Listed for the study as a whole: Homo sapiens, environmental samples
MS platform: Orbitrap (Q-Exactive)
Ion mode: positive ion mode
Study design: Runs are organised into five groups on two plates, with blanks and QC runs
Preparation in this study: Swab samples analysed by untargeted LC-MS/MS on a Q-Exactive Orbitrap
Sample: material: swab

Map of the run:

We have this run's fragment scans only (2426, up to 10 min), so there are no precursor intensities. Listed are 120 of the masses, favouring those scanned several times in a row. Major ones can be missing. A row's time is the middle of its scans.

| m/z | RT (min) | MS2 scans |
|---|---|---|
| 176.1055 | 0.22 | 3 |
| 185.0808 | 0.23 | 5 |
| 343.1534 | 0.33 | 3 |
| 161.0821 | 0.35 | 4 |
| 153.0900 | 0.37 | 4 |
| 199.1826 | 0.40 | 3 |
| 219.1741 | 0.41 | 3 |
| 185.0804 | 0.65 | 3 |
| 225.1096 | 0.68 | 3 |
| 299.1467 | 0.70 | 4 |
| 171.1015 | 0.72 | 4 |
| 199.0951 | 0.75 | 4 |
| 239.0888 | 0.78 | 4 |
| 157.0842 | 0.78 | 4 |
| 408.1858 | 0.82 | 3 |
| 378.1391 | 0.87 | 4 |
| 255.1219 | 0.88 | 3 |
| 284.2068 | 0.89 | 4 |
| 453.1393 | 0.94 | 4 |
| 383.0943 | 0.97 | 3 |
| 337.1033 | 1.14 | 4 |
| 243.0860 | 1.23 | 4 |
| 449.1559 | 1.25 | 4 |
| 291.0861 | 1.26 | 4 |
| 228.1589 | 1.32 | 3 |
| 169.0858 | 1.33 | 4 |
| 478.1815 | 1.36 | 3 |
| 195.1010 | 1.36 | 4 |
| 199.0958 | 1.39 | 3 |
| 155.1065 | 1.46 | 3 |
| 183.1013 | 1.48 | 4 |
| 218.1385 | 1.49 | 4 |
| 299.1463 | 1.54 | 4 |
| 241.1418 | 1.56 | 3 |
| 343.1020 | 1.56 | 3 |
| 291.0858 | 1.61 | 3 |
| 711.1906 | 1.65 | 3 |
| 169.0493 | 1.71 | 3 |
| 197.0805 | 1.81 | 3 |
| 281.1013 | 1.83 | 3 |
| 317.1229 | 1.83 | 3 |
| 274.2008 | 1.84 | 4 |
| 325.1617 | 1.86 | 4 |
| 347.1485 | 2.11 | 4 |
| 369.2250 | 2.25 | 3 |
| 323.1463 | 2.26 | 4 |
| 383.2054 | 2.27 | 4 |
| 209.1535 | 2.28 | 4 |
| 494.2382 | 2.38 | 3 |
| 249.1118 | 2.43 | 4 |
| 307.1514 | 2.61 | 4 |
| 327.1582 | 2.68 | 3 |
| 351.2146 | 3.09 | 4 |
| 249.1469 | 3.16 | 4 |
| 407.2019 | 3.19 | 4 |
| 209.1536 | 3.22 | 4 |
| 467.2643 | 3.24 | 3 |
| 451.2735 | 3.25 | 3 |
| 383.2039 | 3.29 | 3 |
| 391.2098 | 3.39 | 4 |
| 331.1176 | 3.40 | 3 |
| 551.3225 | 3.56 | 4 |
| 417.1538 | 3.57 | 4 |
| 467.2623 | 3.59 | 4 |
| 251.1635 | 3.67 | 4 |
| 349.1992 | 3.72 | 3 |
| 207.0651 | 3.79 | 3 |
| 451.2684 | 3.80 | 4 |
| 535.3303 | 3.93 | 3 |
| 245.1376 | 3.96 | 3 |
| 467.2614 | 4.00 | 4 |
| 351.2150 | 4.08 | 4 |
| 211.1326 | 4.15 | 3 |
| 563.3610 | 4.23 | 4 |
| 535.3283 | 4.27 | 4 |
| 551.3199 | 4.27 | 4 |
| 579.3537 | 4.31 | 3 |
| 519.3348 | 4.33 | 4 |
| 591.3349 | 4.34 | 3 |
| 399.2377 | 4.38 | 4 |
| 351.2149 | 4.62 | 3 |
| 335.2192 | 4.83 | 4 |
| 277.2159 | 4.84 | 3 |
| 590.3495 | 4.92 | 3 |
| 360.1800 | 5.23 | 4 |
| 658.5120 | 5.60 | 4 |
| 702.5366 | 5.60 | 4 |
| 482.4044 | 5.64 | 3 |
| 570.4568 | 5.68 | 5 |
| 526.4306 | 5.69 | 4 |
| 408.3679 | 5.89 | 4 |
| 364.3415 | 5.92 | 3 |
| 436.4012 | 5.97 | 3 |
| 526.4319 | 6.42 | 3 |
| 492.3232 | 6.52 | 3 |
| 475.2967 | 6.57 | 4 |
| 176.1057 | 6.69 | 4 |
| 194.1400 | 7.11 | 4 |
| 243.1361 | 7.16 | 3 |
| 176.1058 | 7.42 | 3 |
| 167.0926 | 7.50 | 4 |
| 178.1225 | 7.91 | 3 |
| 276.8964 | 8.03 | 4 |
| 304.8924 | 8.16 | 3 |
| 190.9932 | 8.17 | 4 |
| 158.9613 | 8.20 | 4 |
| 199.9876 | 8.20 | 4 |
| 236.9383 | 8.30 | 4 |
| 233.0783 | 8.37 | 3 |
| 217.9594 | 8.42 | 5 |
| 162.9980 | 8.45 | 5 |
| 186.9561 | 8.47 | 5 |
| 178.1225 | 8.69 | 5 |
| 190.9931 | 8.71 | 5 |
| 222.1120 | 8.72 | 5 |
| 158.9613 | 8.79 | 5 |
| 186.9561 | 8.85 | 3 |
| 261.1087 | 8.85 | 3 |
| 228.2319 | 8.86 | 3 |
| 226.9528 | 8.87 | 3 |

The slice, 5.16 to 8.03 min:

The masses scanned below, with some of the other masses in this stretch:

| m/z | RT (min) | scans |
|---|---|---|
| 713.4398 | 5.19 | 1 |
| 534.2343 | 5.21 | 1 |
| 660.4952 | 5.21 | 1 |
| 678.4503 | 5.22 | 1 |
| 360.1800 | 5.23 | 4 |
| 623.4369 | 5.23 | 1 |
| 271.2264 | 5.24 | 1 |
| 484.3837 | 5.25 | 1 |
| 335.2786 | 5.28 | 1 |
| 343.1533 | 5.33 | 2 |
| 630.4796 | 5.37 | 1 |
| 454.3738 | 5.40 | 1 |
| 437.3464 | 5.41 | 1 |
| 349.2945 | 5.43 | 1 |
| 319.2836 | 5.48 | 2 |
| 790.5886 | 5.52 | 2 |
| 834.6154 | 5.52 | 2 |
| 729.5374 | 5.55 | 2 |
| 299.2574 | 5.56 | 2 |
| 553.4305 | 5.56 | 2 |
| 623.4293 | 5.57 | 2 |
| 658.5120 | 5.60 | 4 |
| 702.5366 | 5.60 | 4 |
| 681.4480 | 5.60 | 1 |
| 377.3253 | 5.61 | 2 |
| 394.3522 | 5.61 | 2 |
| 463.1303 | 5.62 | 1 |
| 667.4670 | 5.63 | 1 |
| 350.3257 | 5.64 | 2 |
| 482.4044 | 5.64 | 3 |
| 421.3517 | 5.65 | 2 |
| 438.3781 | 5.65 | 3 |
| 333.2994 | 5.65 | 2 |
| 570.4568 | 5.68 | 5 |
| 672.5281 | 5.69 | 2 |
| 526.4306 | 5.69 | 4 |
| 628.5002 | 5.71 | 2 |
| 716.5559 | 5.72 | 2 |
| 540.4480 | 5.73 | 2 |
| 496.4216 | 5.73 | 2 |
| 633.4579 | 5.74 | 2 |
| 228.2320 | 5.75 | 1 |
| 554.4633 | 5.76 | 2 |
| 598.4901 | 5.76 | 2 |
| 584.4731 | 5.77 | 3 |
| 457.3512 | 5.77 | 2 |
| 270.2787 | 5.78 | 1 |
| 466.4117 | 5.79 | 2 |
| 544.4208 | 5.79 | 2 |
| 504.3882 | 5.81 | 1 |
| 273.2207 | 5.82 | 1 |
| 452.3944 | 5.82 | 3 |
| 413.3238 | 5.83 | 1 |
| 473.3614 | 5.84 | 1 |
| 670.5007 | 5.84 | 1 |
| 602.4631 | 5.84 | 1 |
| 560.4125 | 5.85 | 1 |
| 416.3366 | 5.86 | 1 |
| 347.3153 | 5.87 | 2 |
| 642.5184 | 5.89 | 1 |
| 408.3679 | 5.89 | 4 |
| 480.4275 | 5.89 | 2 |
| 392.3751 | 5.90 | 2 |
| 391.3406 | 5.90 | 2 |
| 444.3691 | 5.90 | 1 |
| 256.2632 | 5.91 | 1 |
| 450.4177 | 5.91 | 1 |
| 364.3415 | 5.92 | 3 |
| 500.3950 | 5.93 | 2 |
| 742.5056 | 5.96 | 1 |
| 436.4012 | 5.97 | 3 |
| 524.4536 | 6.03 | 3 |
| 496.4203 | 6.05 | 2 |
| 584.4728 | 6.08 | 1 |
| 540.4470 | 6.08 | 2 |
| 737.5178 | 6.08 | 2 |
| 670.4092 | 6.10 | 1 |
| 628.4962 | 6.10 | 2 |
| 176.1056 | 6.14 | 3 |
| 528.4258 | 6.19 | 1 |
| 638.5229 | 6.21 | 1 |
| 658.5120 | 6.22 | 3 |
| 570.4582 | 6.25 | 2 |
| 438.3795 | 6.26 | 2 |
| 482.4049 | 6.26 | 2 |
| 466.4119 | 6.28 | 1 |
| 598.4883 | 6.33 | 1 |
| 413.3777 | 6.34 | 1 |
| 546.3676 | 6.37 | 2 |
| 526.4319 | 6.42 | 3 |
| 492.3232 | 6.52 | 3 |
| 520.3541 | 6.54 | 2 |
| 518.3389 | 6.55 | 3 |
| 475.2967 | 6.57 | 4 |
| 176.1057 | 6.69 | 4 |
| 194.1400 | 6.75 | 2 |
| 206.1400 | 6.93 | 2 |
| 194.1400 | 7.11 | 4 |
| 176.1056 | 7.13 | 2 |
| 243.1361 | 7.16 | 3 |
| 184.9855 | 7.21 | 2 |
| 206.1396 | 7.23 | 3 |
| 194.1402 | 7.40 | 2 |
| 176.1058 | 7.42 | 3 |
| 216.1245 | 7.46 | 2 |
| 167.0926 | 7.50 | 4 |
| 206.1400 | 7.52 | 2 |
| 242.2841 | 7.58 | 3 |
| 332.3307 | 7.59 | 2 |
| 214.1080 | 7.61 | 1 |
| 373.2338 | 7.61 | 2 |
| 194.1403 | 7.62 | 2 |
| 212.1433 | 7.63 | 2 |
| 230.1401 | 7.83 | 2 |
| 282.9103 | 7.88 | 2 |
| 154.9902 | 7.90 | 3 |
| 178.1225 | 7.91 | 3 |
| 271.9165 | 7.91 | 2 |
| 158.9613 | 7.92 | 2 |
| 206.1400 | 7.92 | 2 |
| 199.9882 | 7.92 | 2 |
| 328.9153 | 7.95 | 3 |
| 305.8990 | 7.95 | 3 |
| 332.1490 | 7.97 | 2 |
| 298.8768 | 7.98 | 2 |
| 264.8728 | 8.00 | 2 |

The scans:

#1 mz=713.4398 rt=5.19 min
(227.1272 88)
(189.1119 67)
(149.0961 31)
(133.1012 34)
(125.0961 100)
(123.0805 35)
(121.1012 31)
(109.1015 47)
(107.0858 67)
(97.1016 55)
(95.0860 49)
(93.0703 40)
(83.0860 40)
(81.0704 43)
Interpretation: Candidate ion formulas, none certain: C45H61O7+, score 0.47. Small ions: 109.1015 C8H13+, 107.0858 C8H11+, 97.1016 C7H13+, 95.0860 C7H11+, 81.0704 C6H9+.

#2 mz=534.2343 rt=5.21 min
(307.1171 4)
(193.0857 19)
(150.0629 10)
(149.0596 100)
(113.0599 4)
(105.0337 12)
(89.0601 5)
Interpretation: Fragments: 193.0857 C11H13O3+, 149.0596 C9H9O2+, 113.0599 C6H9O2+, 105.0337 C7H5O+, 89.0601 C4H9O2+. Likely formula C27H32O10 ([M+NH4]+, ion C27H36NO10+).
Structure candidates for C27H32O10 [M+NH4]+, most likely first:
- O=C(CCCC(=O)OCCOCCOC(=O)c1ccccc1)OCCOCCOC(=O)c1ccccc1 (in silico): 0.17
- CC(CC(=O)OCCOCCOC(=O)c1ccccc1)C(=O)OCCOCCOC(=O)c1ccccc1 (in silico): 0.03
- something else: 0.80

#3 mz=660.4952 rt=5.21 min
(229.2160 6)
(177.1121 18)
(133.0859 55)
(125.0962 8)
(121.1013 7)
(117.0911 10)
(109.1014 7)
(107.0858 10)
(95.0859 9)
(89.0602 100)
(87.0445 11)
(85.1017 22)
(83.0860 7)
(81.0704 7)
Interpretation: Small ions: 117.0911 C6H13O2+, 107.0858 C8H11+, 89.0602 C4H9O2+, 87.0445 C4H7O2+, 85.1017 C6H13+. Often a marker: 89.0602 (polyethylene glycol unit); isomers are possible.

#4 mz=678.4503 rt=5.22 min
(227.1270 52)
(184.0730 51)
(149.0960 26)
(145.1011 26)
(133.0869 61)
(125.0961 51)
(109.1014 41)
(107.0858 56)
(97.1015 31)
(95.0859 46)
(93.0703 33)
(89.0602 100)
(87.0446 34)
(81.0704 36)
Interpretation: Fragment formulas: 227.1270 C12H19O4+, 184.0730 C5H15NO4P+, 109.1014 C8H13+, 107.0858 C8H11+, 95.0859 C7H11+, 81.0704 C6H9+. ether phosphatidylcholine; PC O-30:7; C38H64NO7P; [M+H]+.

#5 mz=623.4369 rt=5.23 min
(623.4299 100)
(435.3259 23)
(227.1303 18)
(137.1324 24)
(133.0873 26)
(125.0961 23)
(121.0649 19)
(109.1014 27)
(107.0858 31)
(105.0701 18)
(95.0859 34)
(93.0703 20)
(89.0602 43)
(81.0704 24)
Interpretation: Candidate ion formulas, none certain: C33H59N4O7+, score 0.10. Small ions: 109.1014 C8H13+, 107.0858 C8H11+, 95.0859 C7H11+, 89.0602 C4H9O2+, 81.0704 C6H9+. Often a marker: 89.0602 (polyethylene glycol unit); isomers are possible.

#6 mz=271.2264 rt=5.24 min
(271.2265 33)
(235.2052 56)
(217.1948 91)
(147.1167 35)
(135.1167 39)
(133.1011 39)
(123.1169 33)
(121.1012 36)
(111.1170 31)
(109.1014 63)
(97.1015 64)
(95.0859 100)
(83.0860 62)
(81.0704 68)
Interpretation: Fragments: 217.1948 C16H25+, 97.1015 C7H13+, 95.0859 C7H11+, 81.0704 C6H9+. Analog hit: 12-Hydroxy lauric acid | O=C(O)CCCCCCCCCCCO | [M+H]+ | delta +54.0470 | +C4H6. Ion C16H31O3+, neutral C16H30O3. Treat the relationship as a lead only.

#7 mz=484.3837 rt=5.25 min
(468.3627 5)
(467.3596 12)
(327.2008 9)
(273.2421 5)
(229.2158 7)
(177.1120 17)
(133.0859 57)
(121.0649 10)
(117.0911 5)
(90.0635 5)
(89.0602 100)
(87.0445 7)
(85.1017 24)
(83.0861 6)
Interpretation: Likely formula C24H50O8 ([M+NH4]+, ion C24H54NO8+).
Structure candidates for C24H50O8 [M+NH4]+, most likely first:
- CCCCCCCCCCOCCOCCOCCOCCOCCOCCOCCO: 0.50
- something else: 0.50

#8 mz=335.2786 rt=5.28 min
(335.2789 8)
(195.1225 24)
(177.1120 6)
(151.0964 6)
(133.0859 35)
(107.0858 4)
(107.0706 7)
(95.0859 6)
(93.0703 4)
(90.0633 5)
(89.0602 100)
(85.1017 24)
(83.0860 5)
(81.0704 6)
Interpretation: Likely formula C18H38O5 ([M+H]+, ion C18H39O5+). Class: Organooxygen compounds.

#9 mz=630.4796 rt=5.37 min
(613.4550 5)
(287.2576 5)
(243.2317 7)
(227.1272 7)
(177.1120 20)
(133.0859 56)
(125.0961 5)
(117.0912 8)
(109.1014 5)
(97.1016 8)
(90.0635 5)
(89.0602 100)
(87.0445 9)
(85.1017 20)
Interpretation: Fragment formulas: 177.1120 C8H17O4+, 117.0912 C6H13O2+, 97.1016 C7H13+, 89.0602 C4H9O2+, 87.0445 C4H7O2+, 85.1017 C6H13+. Tentative composition C31H68NO11+. Class: Organooxygen compounds.

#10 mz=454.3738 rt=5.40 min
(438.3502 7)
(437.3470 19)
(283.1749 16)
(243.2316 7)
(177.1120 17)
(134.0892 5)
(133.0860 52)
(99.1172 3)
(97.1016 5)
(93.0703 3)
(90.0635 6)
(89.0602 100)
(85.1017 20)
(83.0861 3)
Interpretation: Assigned ions: 437.3470 C23H49O7+, 283.1749 C12H27O7+, 243.2316 C15H31O2+, 177.1120 C8H17O4+, 89.0602 C4H9O2+, 85.1017 C6H13+. Tentatively CCCCCCCCCCCOCCOCCOCCOCCOCCOCCO or a related isomer (C23H48O7, [M+NH4]+). Class: Organooxygen compounds.

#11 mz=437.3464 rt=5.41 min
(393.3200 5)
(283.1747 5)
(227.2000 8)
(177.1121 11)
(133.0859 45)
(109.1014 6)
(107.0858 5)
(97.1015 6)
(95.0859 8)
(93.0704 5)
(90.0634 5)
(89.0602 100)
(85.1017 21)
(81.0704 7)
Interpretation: Comes out with scan 10, and the two masses fit one molecule, C23H48O7, as [M+NH4]+ there and [M+H]+ here. The ion is then C23H49O7+.
Structure candidates for C23H48O7 [M+H]+, most likely first:
- CCCCCCCCCCCOCCOCCOCCOCCOCCOCCO: 0.47
- something else: 0.53

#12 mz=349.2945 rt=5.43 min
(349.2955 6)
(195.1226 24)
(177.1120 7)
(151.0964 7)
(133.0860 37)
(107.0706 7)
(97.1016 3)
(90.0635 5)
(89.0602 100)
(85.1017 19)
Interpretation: Likely formula C19H40O5 ([M+H]+, ion C19H41O5+). Class: Organooxygen compounds.

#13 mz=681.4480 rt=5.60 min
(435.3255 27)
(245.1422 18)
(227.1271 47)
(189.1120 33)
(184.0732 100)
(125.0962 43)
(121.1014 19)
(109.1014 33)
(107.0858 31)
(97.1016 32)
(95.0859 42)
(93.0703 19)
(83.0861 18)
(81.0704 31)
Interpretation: Candidate ion formulas, none certain: C45H61O5+, score 0.47; C40H61N2O7+, score 0.23. Small ions: 109.1014 C8H13+, 107.0858 C8H11+, 97.1016 C7H13+, 95.0859 C7H11+, 81.0704 C6H9+.

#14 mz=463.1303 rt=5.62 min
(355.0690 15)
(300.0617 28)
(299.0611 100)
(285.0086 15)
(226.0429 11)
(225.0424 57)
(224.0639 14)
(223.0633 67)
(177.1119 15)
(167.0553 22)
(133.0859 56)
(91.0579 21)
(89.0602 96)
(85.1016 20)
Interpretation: Reads as siloxane background ion.

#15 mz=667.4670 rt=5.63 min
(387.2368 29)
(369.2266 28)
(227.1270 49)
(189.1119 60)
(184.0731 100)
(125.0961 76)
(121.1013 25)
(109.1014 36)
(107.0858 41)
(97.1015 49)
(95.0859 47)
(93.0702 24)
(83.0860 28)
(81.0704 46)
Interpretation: Candidate ion formulas, none certain: C40H63N2O6+, score 0.08. Small ions: 109.1014 C8H13+, 107.0858 C8H11+, 97.1015 C7H13+, 95.0859 C7H11+, 81.0704 C6H9+.

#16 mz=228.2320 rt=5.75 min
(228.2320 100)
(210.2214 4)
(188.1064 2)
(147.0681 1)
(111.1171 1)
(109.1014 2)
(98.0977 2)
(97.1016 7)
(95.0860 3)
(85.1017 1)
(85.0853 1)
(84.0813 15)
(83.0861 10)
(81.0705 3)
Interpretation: Fragments: 97.1016 C7H13+, 84.0813 C5H10N+, 83.0861 C6H11+. Composition C14H30NO+; not identified further.

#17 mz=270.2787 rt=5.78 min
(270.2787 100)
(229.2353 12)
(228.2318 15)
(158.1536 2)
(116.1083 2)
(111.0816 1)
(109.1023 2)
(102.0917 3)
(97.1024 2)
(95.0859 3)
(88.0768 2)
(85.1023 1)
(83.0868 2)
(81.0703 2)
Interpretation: Assigned product ions: 228.2318 C14H30NO+, 158.1536 C9H20NO+, 102.0917 C5H12NO+, 95.0859 C7H11+, 81.0703 C6H9+. Likely formula C17H35NO ([M+H]+, ion C17H36NO+).
Structure candidates for C17H35NO [M+H]+, most likely first:
- N-propyltetradecanamide, CCCCCCCCCCCCCC(=O)NCCC: 0.14
- N-(propan-2-yl)tetradecanamide, CCCCCCCCCCCCCC(=O)NC(C)C: 0.03
- something else: 0.83

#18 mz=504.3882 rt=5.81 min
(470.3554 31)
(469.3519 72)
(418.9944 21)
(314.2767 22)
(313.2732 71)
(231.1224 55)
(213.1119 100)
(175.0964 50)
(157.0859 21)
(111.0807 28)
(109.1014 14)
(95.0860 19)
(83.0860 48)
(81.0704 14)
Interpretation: Peaks explained: 469.3519 C27H49O6+, 313.2732 C19H37O3+, 213.1119 C11H17O4+. Likely formula C27H50O7 ([M+NH4]+, ion C27H54NO7+). Class: Glycerolipids.

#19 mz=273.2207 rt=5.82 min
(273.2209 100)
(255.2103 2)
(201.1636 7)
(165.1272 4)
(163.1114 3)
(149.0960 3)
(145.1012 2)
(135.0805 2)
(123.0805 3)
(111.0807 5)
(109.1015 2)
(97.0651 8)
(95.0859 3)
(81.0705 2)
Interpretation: Likely formula C19H28O ([M+H]+, ion C19H29O+).

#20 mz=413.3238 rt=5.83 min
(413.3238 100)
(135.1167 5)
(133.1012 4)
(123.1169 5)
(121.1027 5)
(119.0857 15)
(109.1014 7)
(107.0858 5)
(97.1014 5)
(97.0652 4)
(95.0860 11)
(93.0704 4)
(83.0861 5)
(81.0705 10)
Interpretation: Tentatively 2-[2-[2-(2-tetradecoxyethoxy)ethoxy]ethoxy]ethanol, CCCCCCCCCCCCCCOCCOCCOCCOCCO or a related isomer (C22H46O5, [M+Na]+). Class: Organooxygen compounds. This ion alone may not settle the call.

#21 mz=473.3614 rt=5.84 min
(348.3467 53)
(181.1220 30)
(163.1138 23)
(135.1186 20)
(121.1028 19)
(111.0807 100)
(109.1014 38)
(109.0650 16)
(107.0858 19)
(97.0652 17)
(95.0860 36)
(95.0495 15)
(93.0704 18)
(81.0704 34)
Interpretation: Composition C30H49O4+; not identified further.

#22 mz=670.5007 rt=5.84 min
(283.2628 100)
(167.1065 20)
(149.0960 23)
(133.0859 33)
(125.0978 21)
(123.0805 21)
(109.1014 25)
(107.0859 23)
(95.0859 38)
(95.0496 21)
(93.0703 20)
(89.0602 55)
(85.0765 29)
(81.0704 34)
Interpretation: Likely formula C34H66O11 ([M+NH4]+, ion C34H70NO11+). What was isolated is the M+2 isotope of that ion.

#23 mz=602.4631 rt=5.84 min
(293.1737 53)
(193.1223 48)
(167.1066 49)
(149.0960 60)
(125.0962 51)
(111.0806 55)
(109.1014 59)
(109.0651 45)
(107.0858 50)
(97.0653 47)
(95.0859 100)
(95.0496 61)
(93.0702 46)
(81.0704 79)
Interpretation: Fragments: 293.1737 C17H25O4+, 111.0806 C7H11O+, 109.1014 C8H13+, 95.0859 C7H11+, 95.0496 C6H7O+, 81.0704 C6H9+. Likely formula C33H60O8 ([M+NH4]+, ion C33H64NO8+).

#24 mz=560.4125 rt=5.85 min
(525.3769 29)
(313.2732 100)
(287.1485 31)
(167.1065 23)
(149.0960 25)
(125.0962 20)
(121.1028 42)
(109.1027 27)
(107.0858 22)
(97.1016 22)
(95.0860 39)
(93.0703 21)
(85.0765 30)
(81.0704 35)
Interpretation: Fragments: 313.2732 C19H37O3+, 287.1485 C14H23O6+, 95.0860 C7H11+, 81.0704 C6H9+. Likely formula C30H54O8 ([M+NH4]+, ion C30H58NO8+).

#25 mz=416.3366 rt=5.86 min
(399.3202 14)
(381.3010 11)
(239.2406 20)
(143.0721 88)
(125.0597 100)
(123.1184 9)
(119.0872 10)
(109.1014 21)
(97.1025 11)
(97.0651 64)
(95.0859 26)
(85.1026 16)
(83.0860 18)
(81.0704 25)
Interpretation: Composition C23H46NO5+; not identified further. A better scan would help confirm this.

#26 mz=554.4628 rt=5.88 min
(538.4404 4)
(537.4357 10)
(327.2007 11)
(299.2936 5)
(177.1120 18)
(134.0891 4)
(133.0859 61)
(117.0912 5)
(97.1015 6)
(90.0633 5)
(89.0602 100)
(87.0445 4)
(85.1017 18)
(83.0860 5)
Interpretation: Likely formula C29H60O8 ([M+NH4]+, ion C29H64NO8+). Class: Organooxygen compounds.
Structure candidates for C29H60O8 [M+NH4]+, most likely first:
- CCCCCCCCCCCCCCCOCCOCCOCCOCCOCCOCCOCCO: 0.48
- something else: 0.52

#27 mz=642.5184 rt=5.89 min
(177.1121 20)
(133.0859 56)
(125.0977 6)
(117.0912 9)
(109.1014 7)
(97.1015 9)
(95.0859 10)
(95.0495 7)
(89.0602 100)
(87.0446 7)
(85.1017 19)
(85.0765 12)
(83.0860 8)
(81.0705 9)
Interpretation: Fragments: 177.1121 C8H17O4+, 89.0602 C4H9O2+, 85.1017 C6H13+. Likely formula C33H68O10 ([M+NH4]+, ion C33H72NO10+). Class: Organooxygen compounds.
Structure candidates for C33H68O10 [M+NH4]+, most likely first:
- CCCCCCCCCCCCCCCOCCOCCOCCOCCOCCOCCOCCOCCOCCO: 0.51
- something else: 0.49

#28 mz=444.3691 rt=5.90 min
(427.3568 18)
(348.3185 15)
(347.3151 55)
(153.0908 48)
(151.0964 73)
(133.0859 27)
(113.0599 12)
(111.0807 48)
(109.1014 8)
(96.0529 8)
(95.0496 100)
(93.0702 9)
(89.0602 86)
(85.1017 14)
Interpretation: Peaks explained: 151.0964 C6H15O4+, 95.0496 C6H7O+. Likely formula C25H46O5 ([M+NH4]+, ion C25H50NO5+).

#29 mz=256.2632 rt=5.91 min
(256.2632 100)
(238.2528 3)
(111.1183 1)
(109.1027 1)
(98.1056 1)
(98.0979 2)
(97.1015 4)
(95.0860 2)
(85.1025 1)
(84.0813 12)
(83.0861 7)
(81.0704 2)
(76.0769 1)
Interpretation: Likely formula C16H33NO ([M+H]+, ion C16H34NO+).

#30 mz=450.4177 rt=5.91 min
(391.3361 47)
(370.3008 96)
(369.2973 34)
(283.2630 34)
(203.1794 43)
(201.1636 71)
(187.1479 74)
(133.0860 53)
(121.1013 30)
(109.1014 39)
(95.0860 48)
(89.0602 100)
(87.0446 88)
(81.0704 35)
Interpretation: Small ions: 109.1014 C8H13+, 95.0860 C7H11+, 89.0602 C4H9O2+, 87.0446 C4H7O2+, 81.0704 C6H9+. Often a marker: 89.0602 (polyethylene glycol unit); isomers are possible.

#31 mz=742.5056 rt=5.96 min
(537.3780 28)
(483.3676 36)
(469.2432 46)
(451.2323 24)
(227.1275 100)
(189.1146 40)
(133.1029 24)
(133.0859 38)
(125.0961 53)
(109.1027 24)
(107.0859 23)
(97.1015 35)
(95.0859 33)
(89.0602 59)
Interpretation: Small ions: 107.0859 C8H11+, 97.1015 C7H13+, 95.0859 C7H11+, 89.0602 C4H9O2+. Often a marker: 89.0602 (polyethylene glycol unit); isomers are possible.

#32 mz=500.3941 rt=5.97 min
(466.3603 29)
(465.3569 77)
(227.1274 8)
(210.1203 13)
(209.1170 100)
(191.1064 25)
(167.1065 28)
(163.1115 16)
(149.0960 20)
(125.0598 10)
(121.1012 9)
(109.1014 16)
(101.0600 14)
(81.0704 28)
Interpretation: Assigned ions: 465.3569 C28H49O5+, 209.1170 C12H17O3+, 191.1064 C12H15O2+, 167.1065 C10H15O2+, 109.1014 C8H13+, 81.0704 C6H9+. Likely formula C28H50O6 ([M+NH4]+, ion C28H54NO6+).

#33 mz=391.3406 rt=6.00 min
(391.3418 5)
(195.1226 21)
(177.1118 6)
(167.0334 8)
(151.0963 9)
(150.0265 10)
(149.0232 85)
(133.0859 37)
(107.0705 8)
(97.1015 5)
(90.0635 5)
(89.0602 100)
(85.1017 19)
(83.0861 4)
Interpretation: Comes out with scan 20, and the two masses fit one molecule, C22H46O5, as [M+Na]+ there and [M+H]+ here. The ion is then C22H47O5+.

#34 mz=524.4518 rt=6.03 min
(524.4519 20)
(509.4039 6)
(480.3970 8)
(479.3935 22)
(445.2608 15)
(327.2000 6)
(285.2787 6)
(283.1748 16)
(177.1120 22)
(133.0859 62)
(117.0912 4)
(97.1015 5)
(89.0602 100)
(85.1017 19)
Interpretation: Likely formula C28H58O7 ([M+NH4]+, ion C28H62NO7+). Class: Organooxygen compounds.
Structure candidates for C28H58O7 [M+NH4]+, most likely first:
- CCCCCCCCCCCCCCCCOCCOCCOCCOCCOCCOCCO: 0.44
- something else: 0.56

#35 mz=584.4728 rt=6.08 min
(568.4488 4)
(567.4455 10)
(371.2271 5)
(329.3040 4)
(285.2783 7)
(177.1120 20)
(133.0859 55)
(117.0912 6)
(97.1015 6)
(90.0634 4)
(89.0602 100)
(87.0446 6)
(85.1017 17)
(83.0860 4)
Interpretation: Peaks explained: 567.4455 C30H63O9+, 285.2783 C18H37O2+, 177.1120 C8H17O4+, 117.0912 C6H13O2+, 89.0602 C4H9O2+, 85.1017 C6H13+. Composition C30H66NO9+; not identified further.

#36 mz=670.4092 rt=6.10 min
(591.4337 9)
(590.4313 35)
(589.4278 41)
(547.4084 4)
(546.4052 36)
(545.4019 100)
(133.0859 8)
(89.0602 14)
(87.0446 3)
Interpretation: Candidate ion formulas, none certain: C35H61NO9P+, score 0.17. Small ions: 89.0602 C4H9O2+.

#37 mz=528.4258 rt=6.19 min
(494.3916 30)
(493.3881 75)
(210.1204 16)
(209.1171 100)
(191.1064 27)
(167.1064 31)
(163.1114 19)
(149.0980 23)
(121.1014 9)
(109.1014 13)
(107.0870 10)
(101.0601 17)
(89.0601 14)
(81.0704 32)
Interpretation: Assigned product ions: 493.3881 C30H53O5+, 209.1171 C12H17O3+, 167.1064 C10H15O2+, 81.0704 C6H9+. Likely formula C30H54O6 ([M+NH4]+, ion C30H58NO6+).

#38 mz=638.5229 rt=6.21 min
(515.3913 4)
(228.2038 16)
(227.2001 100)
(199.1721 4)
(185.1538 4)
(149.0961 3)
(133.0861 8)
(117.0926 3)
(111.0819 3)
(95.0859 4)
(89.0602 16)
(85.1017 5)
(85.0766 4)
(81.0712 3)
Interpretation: Tentative composition C34H72NO9+. A better scan would help confirm this.
Structure candidates for C34H68O9 [M+NH4]+, most likely first:
- CCCCCCCCCCCCCCCCCC(=O)OCCOCCOCCOCCOCCOCCOCCOCC: 0.34
- CCCCCCCCC=CCCCCCCCCOCCOCCOCCOCCOCCOCCOCCOCCO: 0.03
- something else: 0.63

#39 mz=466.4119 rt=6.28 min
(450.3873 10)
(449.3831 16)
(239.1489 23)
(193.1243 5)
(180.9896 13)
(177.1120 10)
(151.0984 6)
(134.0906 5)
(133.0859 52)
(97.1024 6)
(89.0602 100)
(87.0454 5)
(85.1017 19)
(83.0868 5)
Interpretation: Fragments: 449.3831 C25H53O6+, 239.1489 C10H23O6+, 85.1017 C6H13+. Tentatively CCCCCCCCCCCCCCCOCCOCCOCCOCCOCCO or a related isomer (C25H52O6, [M+NH4]+). Class: Organooxygen compounds.

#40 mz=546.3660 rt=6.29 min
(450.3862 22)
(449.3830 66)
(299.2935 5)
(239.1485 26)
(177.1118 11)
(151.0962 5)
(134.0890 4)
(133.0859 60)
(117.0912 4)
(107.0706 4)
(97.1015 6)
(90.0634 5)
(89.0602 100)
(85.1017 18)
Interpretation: Likely formula C25H52O9S ([M+NH4]+, ion C25H56NO9S+). Class: Organic sulfuric acids and derivatives.
Structure candidates for C25H52O9S [M+NH4]+, most likely first:
- CCCCCCCCCCCCCCCOCCOCCOCCOCCOCCOS(=O)(=O)O: 0.47
- something else: 0.53

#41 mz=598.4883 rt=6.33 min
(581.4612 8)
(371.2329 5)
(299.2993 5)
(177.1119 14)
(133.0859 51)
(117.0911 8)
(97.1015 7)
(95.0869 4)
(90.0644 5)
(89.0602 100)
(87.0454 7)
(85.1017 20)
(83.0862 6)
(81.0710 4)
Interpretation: Assigned ions: 581.4612 C31H65O9+, 117.0911 C6H13O2+, 97.1015 C7H13+, 85.1017 C6H13+, 83.0862 C6H11+. Composition C31H68NO9+; not identified further. Class: Organooxygen compounds.

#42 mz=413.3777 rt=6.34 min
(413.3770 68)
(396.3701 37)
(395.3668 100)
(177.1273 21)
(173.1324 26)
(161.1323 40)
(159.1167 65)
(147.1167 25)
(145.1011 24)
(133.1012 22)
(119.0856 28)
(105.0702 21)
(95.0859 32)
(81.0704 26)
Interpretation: Level 3: related to the [M+H-H2O]+ ion of 7alpha-Hydroxycholesterol, CC(C)CCCC(C)C1CCC2C3C(O)C=C4CC(O)CCC4(C)C3CCC12C, with +C2H4 (+28.0313 Da). That gives C29H49O+. The link is tentative.

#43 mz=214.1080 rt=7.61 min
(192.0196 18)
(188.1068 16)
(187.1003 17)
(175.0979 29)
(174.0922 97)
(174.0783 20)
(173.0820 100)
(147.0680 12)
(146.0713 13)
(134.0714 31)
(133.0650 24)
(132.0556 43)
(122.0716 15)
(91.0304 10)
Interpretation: Tentative composition C11H12N5+. The call may need more than this one scan.

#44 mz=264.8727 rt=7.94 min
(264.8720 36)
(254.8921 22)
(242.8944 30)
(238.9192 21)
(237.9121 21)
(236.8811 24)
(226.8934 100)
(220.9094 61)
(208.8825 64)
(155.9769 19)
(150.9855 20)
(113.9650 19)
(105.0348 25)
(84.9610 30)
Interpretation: Reads as inorganic or metal-containing ion.

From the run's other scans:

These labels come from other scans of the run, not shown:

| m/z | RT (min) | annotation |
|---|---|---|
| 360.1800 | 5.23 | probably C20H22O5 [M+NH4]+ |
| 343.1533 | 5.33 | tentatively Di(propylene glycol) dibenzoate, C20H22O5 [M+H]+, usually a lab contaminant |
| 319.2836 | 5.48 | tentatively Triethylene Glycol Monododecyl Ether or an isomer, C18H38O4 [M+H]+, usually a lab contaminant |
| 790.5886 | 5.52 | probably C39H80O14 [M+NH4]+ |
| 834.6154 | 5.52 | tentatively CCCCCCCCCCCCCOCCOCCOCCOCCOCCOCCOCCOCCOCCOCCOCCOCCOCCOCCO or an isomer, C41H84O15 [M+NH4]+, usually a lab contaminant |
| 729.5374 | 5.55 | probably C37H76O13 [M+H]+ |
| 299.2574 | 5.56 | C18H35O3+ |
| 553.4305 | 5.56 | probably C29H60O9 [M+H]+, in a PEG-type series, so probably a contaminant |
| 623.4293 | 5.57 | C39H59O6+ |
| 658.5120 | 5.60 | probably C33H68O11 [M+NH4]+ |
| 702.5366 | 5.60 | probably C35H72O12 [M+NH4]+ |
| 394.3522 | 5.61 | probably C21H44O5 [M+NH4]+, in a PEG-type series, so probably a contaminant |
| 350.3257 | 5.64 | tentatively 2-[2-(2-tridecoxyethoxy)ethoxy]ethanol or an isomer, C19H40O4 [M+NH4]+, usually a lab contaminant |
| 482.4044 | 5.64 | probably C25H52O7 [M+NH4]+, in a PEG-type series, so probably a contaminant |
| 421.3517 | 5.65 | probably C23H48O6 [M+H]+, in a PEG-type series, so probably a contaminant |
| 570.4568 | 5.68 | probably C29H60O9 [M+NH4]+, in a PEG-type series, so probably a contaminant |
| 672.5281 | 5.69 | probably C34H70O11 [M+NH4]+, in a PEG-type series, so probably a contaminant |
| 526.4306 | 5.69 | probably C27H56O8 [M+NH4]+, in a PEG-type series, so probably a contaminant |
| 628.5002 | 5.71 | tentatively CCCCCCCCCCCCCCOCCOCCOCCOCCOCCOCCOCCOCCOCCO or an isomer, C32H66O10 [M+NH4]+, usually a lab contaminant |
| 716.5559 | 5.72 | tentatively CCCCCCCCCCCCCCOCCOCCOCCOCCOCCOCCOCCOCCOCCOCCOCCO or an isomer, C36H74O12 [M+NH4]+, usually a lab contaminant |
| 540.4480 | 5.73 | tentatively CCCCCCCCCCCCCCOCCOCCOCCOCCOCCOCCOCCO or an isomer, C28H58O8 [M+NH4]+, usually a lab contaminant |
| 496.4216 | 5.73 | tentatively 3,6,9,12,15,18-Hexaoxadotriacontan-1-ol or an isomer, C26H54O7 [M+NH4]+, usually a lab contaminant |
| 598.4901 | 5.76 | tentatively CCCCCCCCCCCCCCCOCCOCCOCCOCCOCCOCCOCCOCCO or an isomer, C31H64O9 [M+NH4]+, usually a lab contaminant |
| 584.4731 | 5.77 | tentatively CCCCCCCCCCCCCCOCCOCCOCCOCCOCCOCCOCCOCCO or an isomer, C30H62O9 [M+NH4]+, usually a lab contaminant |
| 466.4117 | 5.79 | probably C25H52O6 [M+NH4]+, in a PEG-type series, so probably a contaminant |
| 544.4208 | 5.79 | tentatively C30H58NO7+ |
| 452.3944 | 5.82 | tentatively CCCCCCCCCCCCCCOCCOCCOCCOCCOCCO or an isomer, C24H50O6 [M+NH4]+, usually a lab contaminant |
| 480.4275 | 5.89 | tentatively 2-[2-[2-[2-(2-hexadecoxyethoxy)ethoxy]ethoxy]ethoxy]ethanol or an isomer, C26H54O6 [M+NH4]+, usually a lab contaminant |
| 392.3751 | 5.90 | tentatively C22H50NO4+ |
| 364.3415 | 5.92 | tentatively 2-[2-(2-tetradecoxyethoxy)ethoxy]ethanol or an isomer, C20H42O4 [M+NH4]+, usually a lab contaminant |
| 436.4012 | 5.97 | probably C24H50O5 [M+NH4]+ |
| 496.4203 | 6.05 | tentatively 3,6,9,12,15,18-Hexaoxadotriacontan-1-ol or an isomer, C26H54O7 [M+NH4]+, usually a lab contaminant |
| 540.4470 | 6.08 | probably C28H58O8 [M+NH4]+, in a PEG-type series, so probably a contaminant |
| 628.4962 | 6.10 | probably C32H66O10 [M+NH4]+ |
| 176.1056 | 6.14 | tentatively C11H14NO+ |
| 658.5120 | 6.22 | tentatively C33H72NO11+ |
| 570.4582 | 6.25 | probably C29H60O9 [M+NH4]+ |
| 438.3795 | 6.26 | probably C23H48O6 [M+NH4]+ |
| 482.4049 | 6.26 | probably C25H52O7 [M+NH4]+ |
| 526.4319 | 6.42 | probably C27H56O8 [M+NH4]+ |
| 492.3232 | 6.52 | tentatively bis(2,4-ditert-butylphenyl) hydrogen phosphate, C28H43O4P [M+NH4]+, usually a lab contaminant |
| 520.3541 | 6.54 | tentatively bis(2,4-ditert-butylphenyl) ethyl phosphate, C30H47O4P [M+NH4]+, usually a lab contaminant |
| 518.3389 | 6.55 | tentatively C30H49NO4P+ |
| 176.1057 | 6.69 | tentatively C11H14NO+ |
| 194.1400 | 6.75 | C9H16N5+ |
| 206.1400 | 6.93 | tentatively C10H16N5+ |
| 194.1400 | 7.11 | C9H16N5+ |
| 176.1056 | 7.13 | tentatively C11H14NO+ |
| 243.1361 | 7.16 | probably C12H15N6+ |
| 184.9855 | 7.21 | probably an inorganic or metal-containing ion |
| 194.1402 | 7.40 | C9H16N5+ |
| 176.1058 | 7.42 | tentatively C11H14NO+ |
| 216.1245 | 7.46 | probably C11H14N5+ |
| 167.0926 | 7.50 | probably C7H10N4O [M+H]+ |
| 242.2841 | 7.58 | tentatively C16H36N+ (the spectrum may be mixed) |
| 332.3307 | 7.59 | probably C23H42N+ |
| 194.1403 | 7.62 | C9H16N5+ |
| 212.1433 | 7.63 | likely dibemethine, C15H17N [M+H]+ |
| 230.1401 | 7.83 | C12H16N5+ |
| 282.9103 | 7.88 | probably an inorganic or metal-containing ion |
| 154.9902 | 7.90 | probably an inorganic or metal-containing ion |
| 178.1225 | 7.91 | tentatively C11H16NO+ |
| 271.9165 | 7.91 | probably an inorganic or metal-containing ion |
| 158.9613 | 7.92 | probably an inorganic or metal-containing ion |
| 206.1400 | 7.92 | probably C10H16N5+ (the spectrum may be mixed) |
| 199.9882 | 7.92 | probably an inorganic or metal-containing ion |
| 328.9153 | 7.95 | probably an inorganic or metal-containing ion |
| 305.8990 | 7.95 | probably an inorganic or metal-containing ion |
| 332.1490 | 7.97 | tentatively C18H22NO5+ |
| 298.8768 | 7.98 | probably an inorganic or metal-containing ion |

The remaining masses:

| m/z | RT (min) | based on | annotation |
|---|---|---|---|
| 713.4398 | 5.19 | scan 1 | unlabelled |
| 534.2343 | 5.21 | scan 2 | probably C27H32O10 [M+NH4]+ |
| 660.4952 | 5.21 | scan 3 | unlabelled |
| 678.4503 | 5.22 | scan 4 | PC O-30:7, C38H64NO7P [M+H]+ |
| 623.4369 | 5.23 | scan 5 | unlabelled |
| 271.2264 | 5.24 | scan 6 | probably C16H30O3 [M+H]+ |
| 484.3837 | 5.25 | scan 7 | probably C24H50O8 [M+NH4]+ |
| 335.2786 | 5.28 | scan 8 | probably C18H38O5 [M+H]+ |
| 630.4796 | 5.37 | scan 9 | tentatively C31H68NO11+, in a PEG-type series, so probably a contaminant |
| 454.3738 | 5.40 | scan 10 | tentatively CCCCCCCCCCCOCCOCCOCCOCCOCCOCCO or an isomer, C23H48O7 [M+NH4]+, usually a lab contaminant |
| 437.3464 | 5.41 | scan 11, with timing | probably [M+H]+ of the molecule that gives 454.3738 (tentatively CCCCCCCCCCCOCCOCCOCCOCCOCCOCCO or an isomer), usually a lab contaminant |
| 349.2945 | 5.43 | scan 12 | probably C19H40O5 [M+H]+ |
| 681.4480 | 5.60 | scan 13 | unlabelled |
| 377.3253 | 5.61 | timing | probably [M+H]+ of the molecule that gives 394.3522 (C21H44O5), in a PEG-type series, so probably a contaminant |
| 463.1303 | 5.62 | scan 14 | probably a siloxane background ion |
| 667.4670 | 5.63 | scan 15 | unlabelled |
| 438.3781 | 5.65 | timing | probably [M+NH4]+ of the molecule that gives 421.3517 (C23H48O6), in a PEG-type series, so probably a contaminant |
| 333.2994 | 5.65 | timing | probably [M+H]+ of the molecule that gives 350.3257 (tentatively 2-[2-(2-tridecoxyethoxy)ethoxy]ethanol or an isomer), usually a lab contaminant |
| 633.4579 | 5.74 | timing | probably [M+Na]+ of the molecule that gives 628.5002 (tentatively CCCCCCCCCCCCCCOCCOCCOCCOCCOCCOCCOCCOCCOCCO or an isomer), usually a lab contaminant |
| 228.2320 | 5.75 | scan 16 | C14H30NO+ |
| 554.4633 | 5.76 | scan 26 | probably C29H60O8 [M+NH4]+, in a PEG-type series, so probably a contaminant |
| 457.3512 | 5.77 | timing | probably [M+Na]+ of the molecule that gives 452.3944 (tentatively CCCCCCCCCCCCCCOCCOCCOCCOCCOCCO or an isomer), usually a lab contaminant |
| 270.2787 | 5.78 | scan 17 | probably C17H35NO [M+H]+ |
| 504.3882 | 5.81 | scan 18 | probably C27H50O7 [M+NH4]+ |
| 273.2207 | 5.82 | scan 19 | probably C19H28O [M+H]+ |
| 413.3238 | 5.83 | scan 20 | tentatively 2-[2-[2-(2-tetradecoxyethoxy)ethoxy]ethoxy]ethanol or an isomer, C22H46O5 [M+Na]+, usually a lab contaminant |
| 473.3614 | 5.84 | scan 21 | C30H49O4+ |
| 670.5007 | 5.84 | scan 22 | perhaps an isotope peak of C34H70NO11+ |
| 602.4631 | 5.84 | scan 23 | probably C33H60O8 [M+NH4]+ |
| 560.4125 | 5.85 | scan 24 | probably C30H54O8 [M+NH4]+ |
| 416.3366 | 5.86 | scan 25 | probably C23H46NO5+ |
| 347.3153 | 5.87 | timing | probably [M+H]+ of the molecule that gives 364.3415 (tentatively 2-[2-(2-tetradecoxyethoxy)ethoxy]ethanol or an isomer), usually a lab contaminant |
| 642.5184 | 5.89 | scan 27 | probably C33H68O10 [M+NH4]+, in a PEG-type series, so probably a contaminant |
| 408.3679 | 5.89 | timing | probably [M+NH4]+ of the molecule that gives 413.3238 (C22H46O5), usually a lab contaminant |
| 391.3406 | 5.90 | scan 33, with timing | probably [M+H]+ of the molecule that gives 413.3238 (C22H46O5), usually a lab contaminant |
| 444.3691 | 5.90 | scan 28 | probably C25H46O5 [M+NH4]+ |
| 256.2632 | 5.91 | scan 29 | probably C16H33NO [M+H]+ |
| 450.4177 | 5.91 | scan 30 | unlabelled |
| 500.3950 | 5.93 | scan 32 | probably C28H50O6 [M+NH4]+ |
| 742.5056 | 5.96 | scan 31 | unlabelled |
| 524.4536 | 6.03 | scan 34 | probably C28H58O7 [M+NH4]+ |
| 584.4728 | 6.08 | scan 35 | C30H66NO9+, in a PEG-type series, so probably a contaminant |
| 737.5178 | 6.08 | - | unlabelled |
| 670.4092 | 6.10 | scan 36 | unlabelled |
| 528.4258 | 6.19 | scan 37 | probably C30H54O6 [M+NH4]+ |
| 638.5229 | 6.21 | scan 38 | tentatively C34H72NO9+ |
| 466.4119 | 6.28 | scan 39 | tentatively CCCCCCCCCCCCCCCOCCOCCOCCOCCOCCO or an isomer, C25H52O6 [M+NH4]+, usually a lab contaminant |
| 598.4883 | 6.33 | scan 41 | C31H68NO9+ |
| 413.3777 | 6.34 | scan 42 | C29H49O+ |
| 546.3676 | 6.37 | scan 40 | probably C25H52O9S [M+NH4]+, in a PEG-type series, so probably a contaminant |
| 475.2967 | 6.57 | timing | probably [M+H]+ of the molecule that gives 492.3232 (C28H43O4P), usually a lab contaminant |
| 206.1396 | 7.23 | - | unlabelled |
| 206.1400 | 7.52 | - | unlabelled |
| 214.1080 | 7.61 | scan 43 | tentatively C11H12N5+ |
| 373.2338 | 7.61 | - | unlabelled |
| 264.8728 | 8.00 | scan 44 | probably an inorganic or metal-containing ion |

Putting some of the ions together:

- At 5.40 min, 2 masses probably come from one molecule, tentatively CCCCCCCCCCCOCCOCCOCCOCCOCCOCCO or an isomer (C23H48O7), usually a lab contaminant: 454.3738 [M+NH4]+ and 437.3464 [M+H]+.
- At 5.61 min, 2 masses probably come from one molecule, C21H44O5, in a PEG-type series, so probably a contaminant: 394.3522 [M+NH4]+ and 377.3253 [M+H]+.
- At 5.64 min, 2 masses probably come from one molecule, tentatively 2-[2-(2-tridecoxyethoxy)ethoxy]ethanol or an isomer (C19H40O4), usually a lab contaminant: 350.3257 [M+NH4]+ and 333.2994 [M+H]+.
- At 5.65 min, 2 masses probably come from one molecule, C23H48O6, in a PEG-type series, so probably a contaminant: 421.3517 [M+H]+ and 438.3781 [M+NH4]+.
- At 5.71 min, 2 masses probably come from one molecule, tentatively CCCCCCCCCCCCCCOCCOCCOCCOCCOCCOCCOCCOCCOCCO or an isomer (C32H66O10), usually a lab contaminant: 628.5002 [M+NH4]+ and 633.4579 [M+Na]+.
- At 5.82 min, 2 masses probably come from one molecule, tentatively CCCCCCCCCCCCCCOCCOCCOCCOCCOCCO or an isomer (C24H50O6), usually a lab contaminant: 452.3944 [M+NH4]+ and 457.3512 [M+Na]+.
- At 5.83 min, 3 masses probably come from one molecule, tentatively 2-[2-[2-(2-tetradecoxyethoxy)ethoxy]ethoxy]ethanol or an isomer (C22H46O5), usually a lab contaminant: 413.3238 [M+Na]+, 391.3406 [M+H]+ and 408.3679 [M+NH4]+.
- At 5.92 min, 2 masses probably come from one molecule, tentatively 2-[2-(2-tetradecoxyethoxy)ethoxy]ethanol or an isomer (C20H42O4), usually a lab contaminant: 364.3415 [M+NH4]+ and 347.3153 [M+H]+.
- At 6.52 min, 2 masses probably come from one molecule, tentatively bis(2,4-ditert-butylphenyl) hydrogen phosphate (C28H43O4P), usually a lab contaminant: 492.3232 [M+NH4]+ and 475.2967 [M+H]+.